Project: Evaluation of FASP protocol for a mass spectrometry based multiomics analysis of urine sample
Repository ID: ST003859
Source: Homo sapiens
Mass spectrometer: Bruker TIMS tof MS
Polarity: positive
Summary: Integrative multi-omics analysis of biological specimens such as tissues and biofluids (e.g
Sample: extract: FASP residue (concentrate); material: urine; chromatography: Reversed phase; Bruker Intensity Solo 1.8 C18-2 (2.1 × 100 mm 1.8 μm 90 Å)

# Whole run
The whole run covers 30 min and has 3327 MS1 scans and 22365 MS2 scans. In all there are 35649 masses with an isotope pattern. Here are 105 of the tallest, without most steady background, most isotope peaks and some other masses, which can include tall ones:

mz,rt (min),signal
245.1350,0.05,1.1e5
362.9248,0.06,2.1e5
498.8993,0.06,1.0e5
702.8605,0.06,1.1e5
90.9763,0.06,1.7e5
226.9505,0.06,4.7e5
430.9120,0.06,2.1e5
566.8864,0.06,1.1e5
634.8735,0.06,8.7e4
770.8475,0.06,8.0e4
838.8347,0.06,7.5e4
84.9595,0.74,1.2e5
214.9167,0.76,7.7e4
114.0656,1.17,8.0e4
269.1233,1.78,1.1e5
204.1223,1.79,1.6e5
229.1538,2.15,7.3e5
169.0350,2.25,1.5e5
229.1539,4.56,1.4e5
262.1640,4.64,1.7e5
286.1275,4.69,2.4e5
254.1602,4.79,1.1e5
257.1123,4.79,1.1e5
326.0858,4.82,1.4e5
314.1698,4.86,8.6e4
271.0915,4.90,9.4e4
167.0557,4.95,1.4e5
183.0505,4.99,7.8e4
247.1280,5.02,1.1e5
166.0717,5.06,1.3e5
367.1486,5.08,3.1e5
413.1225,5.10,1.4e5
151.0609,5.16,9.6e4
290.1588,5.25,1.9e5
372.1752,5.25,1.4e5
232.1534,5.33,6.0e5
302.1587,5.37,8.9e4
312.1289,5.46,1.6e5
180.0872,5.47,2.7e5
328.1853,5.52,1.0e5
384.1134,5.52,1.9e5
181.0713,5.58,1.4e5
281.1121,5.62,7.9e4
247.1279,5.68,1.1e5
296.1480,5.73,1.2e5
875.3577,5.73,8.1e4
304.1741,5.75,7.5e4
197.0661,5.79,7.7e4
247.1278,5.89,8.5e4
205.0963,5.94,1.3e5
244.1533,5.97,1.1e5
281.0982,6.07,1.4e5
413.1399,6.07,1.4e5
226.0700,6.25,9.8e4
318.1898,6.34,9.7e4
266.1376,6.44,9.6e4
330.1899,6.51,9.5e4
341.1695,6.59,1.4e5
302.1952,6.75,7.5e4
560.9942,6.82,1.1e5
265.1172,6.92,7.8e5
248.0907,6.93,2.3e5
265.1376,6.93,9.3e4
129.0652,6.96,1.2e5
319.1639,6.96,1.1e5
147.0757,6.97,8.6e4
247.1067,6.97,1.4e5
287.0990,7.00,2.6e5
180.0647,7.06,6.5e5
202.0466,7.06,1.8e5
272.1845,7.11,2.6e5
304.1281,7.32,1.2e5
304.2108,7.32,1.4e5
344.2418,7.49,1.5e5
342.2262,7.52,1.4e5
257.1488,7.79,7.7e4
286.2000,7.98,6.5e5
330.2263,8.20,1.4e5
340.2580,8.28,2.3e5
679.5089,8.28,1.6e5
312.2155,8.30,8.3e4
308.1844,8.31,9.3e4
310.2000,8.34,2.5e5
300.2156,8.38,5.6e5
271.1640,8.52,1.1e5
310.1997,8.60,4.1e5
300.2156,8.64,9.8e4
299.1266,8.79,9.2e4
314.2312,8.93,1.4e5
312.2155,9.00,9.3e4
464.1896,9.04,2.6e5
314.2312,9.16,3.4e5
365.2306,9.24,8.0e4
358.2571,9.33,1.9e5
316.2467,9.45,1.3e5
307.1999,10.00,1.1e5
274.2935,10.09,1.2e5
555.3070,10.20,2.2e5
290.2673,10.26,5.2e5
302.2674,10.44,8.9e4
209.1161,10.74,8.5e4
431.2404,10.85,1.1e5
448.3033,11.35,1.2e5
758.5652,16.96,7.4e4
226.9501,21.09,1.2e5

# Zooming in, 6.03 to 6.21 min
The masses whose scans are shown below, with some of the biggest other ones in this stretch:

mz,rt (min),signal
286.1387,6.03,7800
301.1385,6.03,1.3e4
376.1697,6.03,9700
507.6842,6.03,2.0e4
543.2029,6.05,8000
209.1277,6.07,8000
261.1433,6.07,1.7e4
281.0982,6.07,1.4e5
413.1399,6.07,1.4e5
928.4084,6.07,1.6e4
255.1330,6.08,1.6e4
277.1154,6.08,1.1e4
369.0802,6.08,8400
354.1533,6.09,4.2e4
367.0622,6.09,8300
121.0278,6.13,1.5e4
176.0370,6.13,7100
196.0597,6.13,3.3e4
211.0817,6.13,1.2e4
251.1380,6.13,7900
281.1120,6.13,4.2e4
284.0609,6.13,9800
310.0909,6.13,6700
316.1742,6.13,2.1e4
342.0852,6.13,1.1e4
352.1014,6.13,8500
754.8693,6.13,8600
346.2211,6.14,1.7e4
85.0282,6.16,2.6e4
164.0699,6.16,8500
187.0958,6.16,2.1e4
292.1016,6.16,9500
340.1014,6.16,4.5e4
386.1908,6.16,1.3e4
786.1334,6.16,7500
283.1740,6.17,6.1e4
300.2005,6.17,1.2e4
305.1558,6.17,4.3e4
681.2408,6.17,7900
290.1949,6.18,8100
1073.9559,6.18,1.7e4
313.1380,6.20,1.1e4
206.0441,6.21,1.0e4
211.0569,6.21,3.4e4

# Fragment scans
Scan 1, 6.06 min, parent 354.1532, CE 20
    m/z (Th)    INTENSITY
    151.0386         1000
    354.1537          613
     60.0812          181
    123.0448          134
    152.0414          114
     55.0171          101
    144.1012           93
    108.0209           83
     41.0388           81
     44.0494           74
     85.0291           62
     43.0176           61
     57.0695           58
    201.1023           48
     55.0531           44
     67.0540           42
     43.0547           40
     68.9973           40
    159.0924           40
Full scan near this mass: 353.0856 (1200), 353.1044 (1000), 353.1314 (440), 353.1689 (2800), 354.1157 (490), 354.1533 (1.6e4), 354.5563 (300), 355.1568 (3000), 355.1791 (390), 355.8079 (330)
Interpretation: Composition C17H24NO7+; not identified further. Estimated probability 0.96.
Peak formulas, by exact mass: 41.0388 C3H5+; 43.0176 C2H3O+; 43.0547 C3H7+; 44.0494 C2H6N+; 55.0171 C3H3O+; 55.0531 C4H7+; 57.0695 C4H9+; 60.0812 C3H10N+; 67.0540 C5H7+; 68.9973 C3HO2+; 144.1012 C7H14NO2+; 151.0386 C8H7O3+; 354.1537 precursor

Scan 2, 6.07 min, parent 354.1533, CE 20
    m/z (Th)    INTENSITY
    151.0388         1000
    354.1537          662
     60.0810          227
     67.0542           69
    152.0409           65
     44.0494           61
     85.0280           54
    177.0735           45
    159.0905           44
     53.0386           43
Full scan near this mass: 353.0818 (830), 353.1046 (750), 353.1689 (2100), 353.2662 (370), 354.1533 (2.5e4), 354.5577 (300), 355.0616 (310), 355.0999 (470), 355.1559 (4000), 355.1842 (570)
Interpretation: C17H24NO7+; most likely C17H23NO7 as [M+H]+. No structure assigned. Estimated probability 0.72.
Peak formulas, by exact mass: 44.0494 C2H6N+; 53.0386 C4H5+; 60.0810 C3H10N+; 67.0542 C5H7+; 85.0280 C4H5O2+; 151.0388 C8H7O3+; 354.1537 precursor

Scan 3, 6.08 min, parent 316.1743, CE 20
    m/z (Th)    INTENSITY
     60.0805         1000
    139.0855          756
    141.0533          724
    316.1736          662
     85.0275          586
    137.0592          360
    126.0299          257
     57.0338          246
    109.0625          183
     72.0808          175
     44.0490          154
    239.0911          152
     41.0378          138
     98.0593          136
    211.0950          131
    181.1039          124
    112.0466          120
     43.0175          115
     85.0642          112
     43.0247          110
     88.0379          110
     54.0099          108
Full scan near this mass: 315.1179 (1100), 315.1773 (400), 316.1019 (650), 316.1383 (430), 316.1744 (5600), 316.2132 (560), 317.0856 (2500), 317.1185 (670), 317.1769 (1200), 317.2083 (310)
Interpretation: Lipid: CAR 8:2;O2 (C15H25NO6, [M+H]+).
Peak formulas, by exact mass: 41.0378 C3H5+; 43.0175 C2H3O+; 44.0490 C2H6N+; 57.0338 C3H5O+; 60.0805 C3H10N+; 72.0808 C4H10N+; 85.0275 C4H5O2+; 85.0642 C5H9O+; 98.0593 C5H8NO+; 126.0299 C6H6O3+•; 137.0592 C8H9O2+; 141.0533 C7H9O3+; 211.0950 C11H15O4+; 239.0911 C12H15O5+; 316.1736 precursor

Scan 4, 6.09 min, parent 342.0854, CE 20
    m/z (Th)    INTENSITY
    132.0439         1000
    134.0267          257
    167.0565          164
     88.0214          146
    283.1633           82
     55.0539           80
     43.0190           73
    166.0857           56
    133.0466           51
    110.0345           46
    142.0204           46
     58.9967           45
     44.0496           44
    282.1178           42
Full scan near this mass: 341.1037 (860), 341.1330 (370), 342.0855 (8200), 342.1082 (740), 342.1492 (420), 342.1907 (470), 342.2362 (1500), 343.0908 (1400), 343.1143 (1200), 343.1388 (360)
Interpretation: Small ions: 55.0539 C4H7+. No formula scored well. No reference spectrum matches.

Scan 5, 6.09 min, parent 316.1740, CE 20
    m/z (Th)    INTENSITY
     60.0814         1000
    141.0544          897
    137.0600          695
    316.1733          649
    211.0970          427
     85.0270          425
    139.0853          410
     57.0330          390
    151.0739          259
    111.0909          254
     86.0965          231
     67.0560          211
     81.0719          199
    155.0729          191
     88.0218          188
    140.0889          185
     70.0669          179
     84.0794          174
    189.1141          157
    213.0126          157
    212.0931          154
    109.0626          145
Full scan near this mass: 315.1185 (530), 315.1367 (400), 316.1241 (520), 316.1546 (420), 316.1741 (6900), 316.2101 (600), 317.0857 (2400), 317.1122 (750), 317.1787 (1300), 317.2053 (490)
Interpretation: Level 3: CAR 8:2;O2 | C15H25NO6 | [M+H]+. Only the carbons, unsaturation and extra oxygens of the chain are known.
Peak formulas, by exact mass: 57.0330 C3H5O+; 60.0814 C3H10N+; 86.0965 C5H12N+; 137.0600 C8H9O2+; 141.0544 C7H9O3+; 151.0739 C9H11O2+; 155.0729 C11H9N+•; 189.1141 C12H15NO+•; 316.1733 precursor

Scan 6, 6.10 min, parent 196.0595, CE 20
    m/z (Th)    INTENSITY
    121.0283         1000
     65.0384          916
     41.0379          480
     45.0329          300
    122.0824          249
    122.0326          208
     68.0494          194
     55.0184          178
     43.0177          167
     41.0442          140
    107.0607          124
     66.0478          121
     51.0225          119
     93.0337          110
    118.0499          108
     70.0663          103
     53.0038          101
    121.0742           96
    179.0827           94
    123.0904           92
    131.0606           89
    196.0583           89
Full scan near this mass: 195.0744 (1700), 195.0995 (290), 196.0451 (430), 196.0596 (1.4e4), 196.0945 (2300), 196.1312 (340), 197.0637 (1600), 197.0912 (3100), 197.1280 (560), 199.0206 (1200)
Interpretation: C9H10NO4+; most likely C9H9NO4 as [M+H]+. No structure assigned. Estimated probability 0.95.
Peak formulas, by exact mass: 41.0379 C3H5+; 43.0177 C2H3O+; 45.0329 C2H5O+; 51.0225 C4H3+; 55.0184 C3H3O+; 65.0384 C5H5+; 68.0494 C4H6N+; 93.0337 C6H5O+; 121.0283 C7H5O2+ (C2H5NO2 lost); 196.0583 precursor
Chance of each structure for C9H9NO4 [M+H]+: Salicyluric acid, O=C(O)CNC(=O)c1ccccc1O, p=0.07; 4-Hydroxyhippuric acid, O=C(O)CNC(=O)c1ccc(O)cc1, p=0.04; salamidacetic acid, NC(=O)c1ccccc1OCC(=O)O, p=0.03; something else, p=0.86

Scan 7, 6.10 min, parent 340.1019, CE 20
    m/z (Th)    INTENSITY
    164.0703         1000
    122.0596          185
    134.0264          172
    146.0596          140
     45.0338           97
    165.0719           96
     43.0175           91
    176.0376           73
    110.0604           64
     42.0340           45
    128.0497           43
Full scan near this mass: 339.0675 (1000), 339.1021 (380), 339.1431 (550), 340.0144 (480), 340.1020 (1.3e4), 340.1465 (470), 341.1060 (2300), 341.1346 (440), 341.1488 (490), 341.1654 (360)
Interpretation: C15H18NO8+; most likely C15H17NO8 as [M+H]+. No structure assigned. Estimated probability 0.94. Class: Organooxygen compounds.
Peak formulas, by exact mass: 42.0340 C2H4N+; 43.0175 C2H3O+; 45.0338 C2H5O+; 110.0604 C6H8NO+; 122.0596 C7H8NO+; 128.0497 C9H6N+; 146.0596 C9H8NO+; 164.0703 C9H10NO2+
Chance of each structure for C15H17NO8 [M+H]+: O=C1CCc2cc(OC3OC(C(=O)O)C(O)C(O)C3O)ccc2N1, p=0.18; C=CC(=O)Nc1ccc(OC2OC(C(=O)O)C(O)C(O)C2O)cc1, p=0.06; O=C1CCc2ccc(OC3OC(C(=O)O)C(O)C(O)C3O)cc2N1 (in silico), p=0.03; something else, p=0.73

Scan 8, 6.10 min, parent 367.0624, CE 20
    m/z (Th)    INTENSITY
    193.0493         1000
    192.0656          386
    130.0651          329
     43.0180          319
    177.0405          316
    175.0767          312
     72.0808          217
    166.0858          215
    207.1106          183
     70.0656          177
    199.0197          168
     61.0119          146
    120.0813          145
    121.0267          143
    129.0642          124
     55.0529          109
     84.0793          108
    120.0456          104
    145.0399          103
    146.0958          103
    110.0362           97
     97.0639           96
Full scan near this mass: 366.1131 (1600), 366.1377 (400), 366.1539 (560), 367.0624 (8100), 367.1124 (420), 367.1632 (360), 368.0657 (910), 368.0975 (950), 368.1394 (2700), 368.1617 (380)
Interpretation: Small ions: 166.0858 C9H12NO2+, 146.0958 C10H12N+, 130.0651 C9H8N+, 72.0808 C4H10N+, 43.0180 C2H3O+. Possible markers: 130.0651 (indole methylene). No formula scored well. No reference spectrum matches.

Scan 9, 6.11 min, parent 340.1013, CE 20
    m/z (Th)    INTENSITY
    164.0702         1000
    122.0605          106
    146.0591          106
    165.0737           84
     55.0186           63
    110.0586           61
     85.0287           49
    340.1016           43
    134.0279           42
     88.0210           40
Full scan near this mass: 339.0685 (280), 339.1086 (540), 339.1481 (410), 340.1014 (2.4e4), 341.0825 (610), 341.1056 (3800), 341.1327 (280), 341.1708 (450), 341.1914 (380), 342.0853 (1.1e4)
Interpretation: C15H18NO8+; most likely C15H17NO8 as [M+H]+. No structure assigned. Estimated probability 0.96. Class: Organooxygen compounds.
Peak formulas, by exact mass: 55.0186 C3H3O+; 85.0287 C4H5O2+; 122.0605 C7H8NO+; 146.0591 C9H8NO+; 164.0702 C9H10NO2+; 340.1016 precursor
Chance of each structure for C15H17NO8 [M+H]+: O=C1CCc2cc(OC3OC(C(=O)O)C(O)C(O)C3O)ccc2N1, p=0.18; C=CC(=O)Nc1ccc(OC2OC(C(=O)O)C(O)C(O)C2O)cc1, p=0.06; O=C1CCc2ccc(OC3OC(C(=O)O)C(O)C(O)C3O)cc2N1 (in silico), p=0.03; something else, p=0.73

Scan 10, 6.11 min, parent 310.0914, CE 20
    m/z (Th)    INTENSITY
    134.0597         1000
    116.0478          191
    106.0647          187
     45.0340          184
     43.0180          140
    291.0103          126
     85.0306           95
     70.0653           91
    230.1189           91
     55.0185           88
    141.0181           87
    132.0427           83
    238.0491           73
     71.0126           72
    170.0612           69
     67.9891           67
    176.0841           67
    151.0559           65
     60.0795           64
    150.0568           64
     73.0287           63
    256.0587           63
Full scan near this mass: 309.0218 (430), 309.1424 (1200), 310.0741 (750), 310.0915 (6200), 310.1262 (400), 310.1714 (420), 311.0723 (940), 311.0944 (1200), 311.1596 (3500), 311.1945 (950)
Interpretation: Precursor loses C6H8O6 to 134.0597. Small ions: 141.0181 C6H5O4+, 106.0647 C7H8N+, 73.0287 C3H5O2+, 71.0126 C3H3O2+, 70.0653 C4H8N+, 43.0180 C2H3O+. Candidate ion formulas, none certain: C14H16NO7+ 0.46. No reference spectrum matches.

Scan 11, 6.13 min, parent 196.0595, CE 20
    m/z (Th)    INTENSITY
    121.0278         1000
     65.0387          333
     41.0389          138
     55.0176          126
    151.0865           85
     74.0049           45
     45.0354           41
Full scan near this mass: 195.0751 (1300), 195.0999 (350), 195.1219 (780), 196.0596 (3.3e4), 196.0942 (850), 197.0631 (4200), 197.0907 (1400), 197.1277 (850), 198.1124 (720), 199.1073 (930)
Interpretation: Composition C9H10NO4+; not identified further. This scan alone may not settle the call. Estimated probability 0.98.
Peak formulas, by exact mass: 41.0389 C3H5+; 55.0176 C3H3O+; 65.0387 C5H5+; 121.0278 C7H5O2+ (C2H5NO2 lost)

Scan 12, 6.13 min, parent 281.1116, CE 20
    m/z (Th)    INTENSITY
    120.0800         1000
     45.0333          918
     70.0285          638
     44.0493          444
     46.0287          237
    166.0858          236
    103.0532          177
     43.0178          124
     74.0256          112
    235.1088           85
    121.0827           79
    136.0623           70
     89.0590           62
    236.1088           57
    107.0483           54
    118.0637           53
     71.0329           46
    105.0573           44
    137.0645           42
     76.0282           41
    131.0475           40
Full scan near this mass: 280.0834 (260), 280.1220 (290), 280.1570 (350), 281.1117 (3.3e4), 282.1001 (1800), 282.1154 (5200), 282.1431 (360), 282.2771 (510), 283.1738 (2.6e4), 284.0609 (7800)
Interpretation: C13H17N2O5+; most likely C13H16N2O5 as [M+H]+. No structure assigned. Estimated probability 0.97.
Peak formulas, by exact mass: 43.0178 C2H3O+; 44.0493 C2H6N+; 45.0333 C2H5O+; 46.0287 CH4NO+; 70.0285 C3H4NO+; 89.0590 C4H9O2+; 103.0532 C8H7+; 107.0483 C7H7O+; 118.0637 C8H8N+; 120.0800 C8H10N+; 166.0858 C9H12NO2+
Chance of each structure for C13H16N2O5 [M+H]+: beta-aspartyl-phenylalanine, NC(CC(=O)NC(Cc1ccccc1)C(=O)O)C(=O)O, p=0.45; something else, p=0.55

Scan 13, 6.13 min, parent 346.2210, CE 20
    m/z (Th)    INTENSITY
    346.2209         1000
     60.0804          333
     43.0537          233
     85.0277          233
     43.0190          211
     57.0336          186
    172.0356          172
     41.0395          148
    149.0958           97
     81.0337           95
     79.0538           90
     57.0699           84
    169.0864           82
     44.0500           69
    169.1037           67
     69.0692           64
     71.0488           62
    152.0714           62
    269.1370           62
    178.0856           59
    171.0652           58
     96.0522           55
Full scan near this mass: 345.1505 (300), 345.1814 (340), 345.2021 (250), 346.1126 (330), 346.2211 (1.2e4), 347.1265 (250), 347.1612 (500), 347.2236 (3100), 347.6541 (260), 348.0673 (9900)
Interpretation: Level 3: CAR 10:1;O2 | C17H31NO6 | [M+H]+.
Peak formulas, by exact mass: 43.0537 C3H7+; 44.0500 C2H6N+; 57.0336 C3H5O+; 57.0699 C4H9+; 60.0804 C3H10N+; 69.0692 C5H9+; 71.0488 C4H7O+; 79.0538 C6H7+; 81.0337 C5H5O+; 85.0277 C4H5O2+; 149.0958 C10H13O+; 171.0652 C8H11O4+; 172.0356 C7H8O5+•; 178.0856 C10H12NO2+; 269.1370 C14H21O5+; 346.2209 precursor

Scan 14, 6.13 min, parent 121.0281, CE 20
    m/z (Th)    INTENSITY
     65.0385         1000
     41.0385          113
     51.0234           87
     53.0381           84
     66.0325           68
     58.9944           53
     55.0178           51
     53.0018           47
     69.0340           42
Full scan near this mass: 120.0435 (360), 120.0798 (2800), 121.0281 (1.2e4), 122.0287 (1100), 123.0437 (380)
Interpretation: Appears at about the same time as scan 6, which has this ion among its fragments, so it may be a piece formed before the scan. Going by this scan only: Composition C7H5O2+; not identified further. Estimated probability 1.00.
Peak formulas, by exact mass: 51.0234 C4H3+ (C3H2O2 lost); 53.0018 C3HO+ (C4H4O lost); 55.0178 C3H3O+ (C4H2O lost); 65.0385 C5H5+ (C2O2 lost)

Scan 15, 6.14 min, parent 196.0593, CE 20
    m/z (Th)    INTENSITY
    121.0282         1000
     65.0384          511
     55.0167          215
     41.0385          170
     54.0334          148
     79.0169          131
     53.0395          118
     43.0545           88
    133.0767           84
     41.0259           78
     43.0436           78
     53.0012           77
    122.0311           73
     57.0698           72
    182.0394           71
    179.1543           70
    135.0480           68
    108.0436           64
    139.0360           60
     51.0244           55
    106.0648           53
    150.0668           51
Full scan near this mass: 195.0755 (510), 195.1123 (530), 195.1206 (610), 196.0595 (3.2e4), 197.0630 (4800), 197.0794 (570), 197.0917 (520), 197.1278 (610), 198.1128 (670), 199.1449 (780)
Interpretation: C9H10NO4+; most likely C9H9NO4 as [M+H]+. No structure assigned. Estimated probability 0.95.
Peak formulas, by exact mass: 41.0385 C3H5+; 43.0545 C3H7+; 53.0012 C3HO+; 54.0334 C3H4N+; 55.0167 C3H3O+; 65.0384 C5H5+; 79.0169 C5H3O+; 106.0648 C7H8N+ (C2H2O4 lost); 108.0436 C6H6NO+ (C3H4O3 lost); 121.0282 C7H5O2+ (C2H5NO2 lost)
Chance of each structure for C9H9NO4 [M+H]+: Salicyluric acid, O=C(O)CNC(=O)c1ccccc1O, p=0.07; 4-Hydroxyhippuric acid, O=C(O)CNC(=O)c1ccc(O)cc1, p=0.04; salamidacetic acid, NC(=O)c1ccccc1OCC(=O)O, p=0.03; something else, p=0.86

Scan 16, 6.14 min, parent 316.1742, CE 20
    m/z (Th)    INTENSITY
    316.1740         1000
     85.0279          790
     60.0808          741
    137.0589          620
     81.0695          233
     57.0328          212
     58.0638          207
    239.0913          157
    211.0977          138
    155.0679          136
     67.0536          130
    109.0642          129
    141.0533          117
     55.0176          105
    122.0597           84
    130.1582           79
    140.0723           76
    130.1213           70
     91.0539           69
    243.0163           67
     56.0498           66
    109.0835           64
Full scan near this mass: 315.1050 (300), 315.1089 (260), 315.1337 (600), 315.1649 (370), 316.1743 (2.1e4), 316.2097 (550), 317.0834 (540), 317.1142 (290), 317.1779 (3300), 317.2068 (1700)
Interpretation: acylcarnitine; CAR 8:2;O2; C15H25NO6; [M+H]+.
Peak formulas, by exact mass: 55.0176 C3H3O+; 56.0498 C3H6N+; 57.0328 C3H5O+; 60.0808 C3H10N+; 67.0536 C5H7+; 81.0695 C6H9+; 85.0279 C4H5O2+; 91.0539 C7H7+; 109.0642 C7H9O+; 122.0597 C7H8NO+; 130.1213 C7H16NO+; 130.1582 C8H20N+; 137.0589 C8H9O2+; 141.0533 C7H9O3+; 211.0977 C14H13NO+•; 239.0913 C12H15O5+; 316.1740 precursor

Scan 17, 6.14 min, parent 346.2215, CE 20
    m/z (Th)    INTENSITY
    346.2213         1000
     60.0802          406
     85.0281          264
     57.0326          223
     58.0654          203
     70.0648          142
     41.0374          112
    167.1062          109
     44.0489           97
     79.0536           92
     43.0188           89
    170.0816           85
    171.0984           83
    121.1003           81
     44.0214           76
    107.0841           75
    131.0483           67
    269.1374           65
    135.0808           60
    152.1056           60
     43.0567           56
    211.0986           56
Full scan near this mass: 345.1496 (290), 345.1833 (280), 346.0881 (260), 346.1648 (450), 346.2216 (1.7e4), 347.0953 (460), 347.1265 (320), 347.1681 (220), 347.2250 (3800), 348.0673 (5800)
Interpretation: Level 3: CAR 10:1;O2 | C17H31NO6 | [M+H]+. Only the carbons, unsaturation and extra oxygens of the chain are known.
Peak formulas, by exact mass: 44.0489 C2H6N+; 57.0326 C3H5O+; 58.0654 C3H8N+; 60.0802 C3H10N+; 70.0648 C4H8N+; 79.0536 C6H7+; 85.0281 C4H5O2+; 121.1003 C9H13+; 131.0483 C9H7O+; 135.0808 C9H11O+; 152.1056 C9H14NO+; 167.1062 C10H15O2+; 269.1374 C14H21O5+; 346.2213 precursor

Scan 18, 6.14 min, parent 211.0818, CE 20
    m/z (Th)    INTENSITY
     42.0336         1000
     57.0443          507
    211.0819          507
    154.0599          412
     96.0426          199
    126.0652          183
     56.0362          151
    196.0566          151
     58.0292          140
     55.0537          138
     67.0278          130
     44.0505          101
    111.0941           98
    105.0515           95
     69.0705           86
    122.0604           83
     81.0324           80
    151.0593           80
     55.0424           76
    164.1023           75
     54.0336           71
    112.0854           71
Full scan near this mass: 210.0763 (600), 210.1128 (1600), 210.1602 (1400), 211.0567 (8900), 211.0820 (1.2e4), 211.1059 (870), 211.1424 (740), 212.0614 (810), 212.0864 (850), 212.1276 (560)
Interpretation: Tentatively 1,3,7-trimethyluric acid, Cn1c(=O)c2c(nc(O)n2C)n(C)c1=O (C8H10N4O3, [M+H]+). Estimated probability 0.56.
Peak formulas, by exact mass: 42.0336 C2H4N+; 54.0336 C3H4N+; 55.0537 C4H7+; 57.0443 C2H5N2+; 58.0292 C2H4NO+; 67.0278 C3H3N2+; 69.0705 C5H9+; 81.0324 C5H5O+; 122.0604 C7H8NO+ (CH3N3O2 lost); 126.0652 C5H8N3O+ (C3H3NO2 lost); 154.0599 C6H8N3O2+ (C2H3NO lost); 211.0819 precursor
Chance of each structure for C8H10N4O3 [M+H]+: 1,3,7-trimethyluric acid, Cn1c(=O)c2c(nc(O)n2C)n(C)c1=O, p=0.56; 1,3,9-trimethyluric acid, Cn1c(=O)c2[nH]c(=O)n(C)c2n(C)c1=O, p=0.25; 1,7,9-trimethyl-3H-purine-2,6,8-trione, Cn1c(=O)[nH]c2c(c1=O)n(C)c(=O)n2C, p=0.04; something else, p=0.15

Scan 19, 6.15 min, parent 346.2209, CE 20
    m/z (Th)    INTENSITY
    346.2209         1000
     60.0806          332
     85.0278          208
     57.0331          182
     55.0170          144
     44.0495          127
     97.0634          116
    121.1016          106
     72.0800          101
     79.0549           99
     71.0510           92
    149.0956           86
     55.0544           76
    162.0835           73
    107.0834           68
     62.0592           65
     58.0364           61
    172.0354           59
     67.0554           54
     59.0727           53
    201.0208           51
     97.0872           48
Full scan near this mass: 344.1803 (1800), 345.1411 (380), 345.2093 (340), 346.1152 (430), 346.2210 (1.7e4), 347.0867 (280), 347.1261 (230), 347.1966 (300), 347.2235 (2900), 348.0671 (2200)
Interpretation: acylcarnitine; CAR 10:1;O2; C17H31NO6; [M+H]+.
Peak formulas, by exact mass: 44.0495 C2H6N+; 55.0170 C3H3O+; 55.0544 C4H7+; 57.0331 C3H5O+; 60.0806 C3H10N+; 62.0592 C2H8NO+; 72.0800 C4H10N+; 79.0549 C6H7+; 85.0278 C4H5O2+; 97.0634 C6H9O+; 121.1016 C9H13+; 149.0956 C10H13O+; 172.0354 C7H8O5+•; 346.2209 precursor

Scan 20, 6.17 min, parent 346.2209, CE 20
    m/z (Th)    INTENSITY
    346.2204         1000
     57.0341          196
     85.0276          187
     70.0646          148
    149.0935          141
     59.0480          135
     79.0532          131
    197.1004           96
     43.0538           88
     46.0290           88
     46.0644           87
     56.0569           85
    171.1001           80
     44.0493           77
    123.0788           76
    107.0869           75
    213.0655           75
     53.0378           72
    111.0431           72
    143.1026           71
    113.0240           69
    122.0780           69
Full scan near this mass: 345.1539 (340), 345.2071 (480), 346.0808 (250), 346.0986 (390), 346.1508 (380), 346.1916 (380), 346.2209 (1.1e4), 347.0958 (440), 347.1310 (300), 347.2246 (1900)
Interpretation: acylcarnitine; CAR 10:1;O2; C17H31NO6; [M+H]+. The places of the oxygens and of any double bond are not determined.
Peak formulas, by exact mass: 43.0538 C3H7+; 44.0493 C2H6N+; 46.0290 CH4NO+; 46.0644 C2H8N+; 53.0378 C4H5+; 57.0341 C3H5O+; 59.0480 C3H7O+; 70.0646 C4H8N+; 79.0532 C6H7+; 85.0276 C4H5O2+; 111.0431 C6H7O2+; 171.1001 C9H15O3+; 197.1004 C7H17O6+; 346.2204 precursor

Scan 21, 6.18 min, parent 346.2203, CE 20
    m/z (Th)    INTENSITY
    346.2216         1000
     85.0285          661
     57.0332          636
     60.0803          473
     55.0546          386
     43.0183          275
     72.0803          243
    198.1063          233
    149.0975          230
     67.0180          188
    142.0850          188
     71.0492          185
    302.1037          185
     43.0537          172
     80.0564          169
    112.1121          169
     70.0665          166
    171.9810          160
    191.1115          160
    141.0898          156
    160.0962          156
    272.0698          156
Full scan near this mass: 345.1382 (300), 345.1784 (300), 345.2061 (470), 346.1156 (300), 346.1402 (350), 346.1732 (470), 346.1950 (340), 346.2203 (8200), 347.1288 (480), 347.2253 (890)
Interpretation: [M+H]+ of CAR 10:1;O2, C17H31NO6 (rule-based lipid annotation).
Peak formulas, by exact mass: 43.0183 C2H3O+; 43.0537 C3H7+; 55.0546 C4H7+; 57.0332 C3H5O+; 60.0803 C3H10N+; 67.0180 C4H3O+; 71.0492 C4H7O+; 72.0803 C4H10N+; 85.0285 C4H5O2+; 112.1121 C7H14N+; 141.0898 C8H13O2+; 142.0850 C7H12NO2+; 160.0962 C7H14NO3+; 346.2216 precursor

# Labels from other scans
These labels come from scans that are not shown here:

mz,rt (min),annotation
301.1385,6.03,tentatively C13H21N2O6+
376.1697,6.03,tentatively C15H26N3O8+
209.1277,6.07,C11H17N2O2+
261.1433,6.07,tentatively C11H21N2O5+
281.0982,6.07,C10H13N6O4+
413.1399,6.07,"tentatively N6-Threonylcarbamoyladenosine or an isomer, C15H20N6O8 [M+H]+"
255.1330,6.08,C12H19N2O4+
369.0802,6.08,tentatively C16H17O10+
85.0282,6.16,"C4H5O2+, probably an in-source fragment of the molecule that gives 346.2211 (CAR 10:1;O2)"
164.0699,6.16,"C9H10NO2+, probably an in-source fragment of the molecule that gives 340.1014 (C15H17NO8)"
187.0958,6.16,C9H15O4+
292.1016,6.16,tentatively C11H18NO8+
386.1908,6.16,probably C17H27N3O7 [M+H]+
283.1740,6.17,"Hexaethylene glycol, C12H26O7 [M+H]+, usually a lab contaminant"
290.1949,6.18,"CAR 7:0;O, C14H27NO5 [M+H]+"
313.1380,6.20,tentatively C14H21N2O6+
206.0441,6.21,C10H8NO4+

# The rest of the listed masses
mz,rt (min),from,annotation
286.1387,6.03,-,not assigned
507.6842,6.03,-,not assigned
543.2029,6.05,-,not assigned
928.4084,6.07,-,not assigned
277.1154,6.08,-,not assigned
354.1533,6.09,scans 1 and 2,probably C17H23NO7 [M+H]+
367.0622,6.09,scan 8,not assigned
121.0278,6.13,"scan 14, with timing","C7H5O2+, probably an in-source fragment of the molecule that gives 196.0597 (C9H9NO4)"
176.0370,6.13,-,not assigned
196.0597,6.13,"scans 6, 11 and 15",probably C9H9NO4 [M+H]+
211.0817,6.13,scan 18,"tentatively 1,3,7-trimethyluric acid, C8H10N4O3 [M+H]+"
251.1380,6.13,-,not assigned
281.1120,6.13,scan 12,probably C13H16N2O5 [M+H]+
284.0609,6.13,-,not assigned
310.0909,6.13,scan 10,not assigned
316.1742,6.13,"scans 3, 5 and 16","CAR 8:2;O2, C15H25NO6 [M+H]+"
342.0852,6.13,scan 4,not assigned
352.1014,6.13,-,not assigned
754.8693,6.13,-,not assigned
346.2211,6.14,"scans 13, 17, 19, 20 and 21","CAR 10:1;O2, C17H31NO6 [M+H]+"
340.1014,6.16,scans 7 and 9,probably C15H17NO8 [M+H]+
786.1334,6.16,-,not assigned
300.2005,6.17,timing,"probably [M+NH4]+ of the molecule that gives 283.1740 (Hexaethylene glycol), usually a lab contaminant"
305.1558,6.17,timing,"probably [M+Na]+ of the molecule that gives 283.1740 (Hexaethylene glycol), usually a lab contaminant"
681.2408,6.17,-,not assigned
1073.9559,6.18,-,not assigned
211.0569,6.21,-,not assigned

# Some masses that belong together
- At 6.13 min, 2 masses probably come from one molecule, C9H9NO4: 196.0597 [M+H]+ and 121.0278 fragment.
- At 6.14 min, 2 masses probably come from one molecule, CAR 10:1;O2 (C17H31NO6): 346.2211 [M+H]+ and 85.0282 fragment.
- At 6.16 min, 2 masses probably come from one molecule, C15H17NO8: 340.1014 [M+H]+ and 164.0699 fragment.
- At 6.17 min, 3 masses probably come from one molecule, Hexaethylene glycol (C12H26O7), usually a lab contaminant: 283.1740 [M+H]+, 305.1558 [M+Na]+ and 300.2005 [M+NH4]+.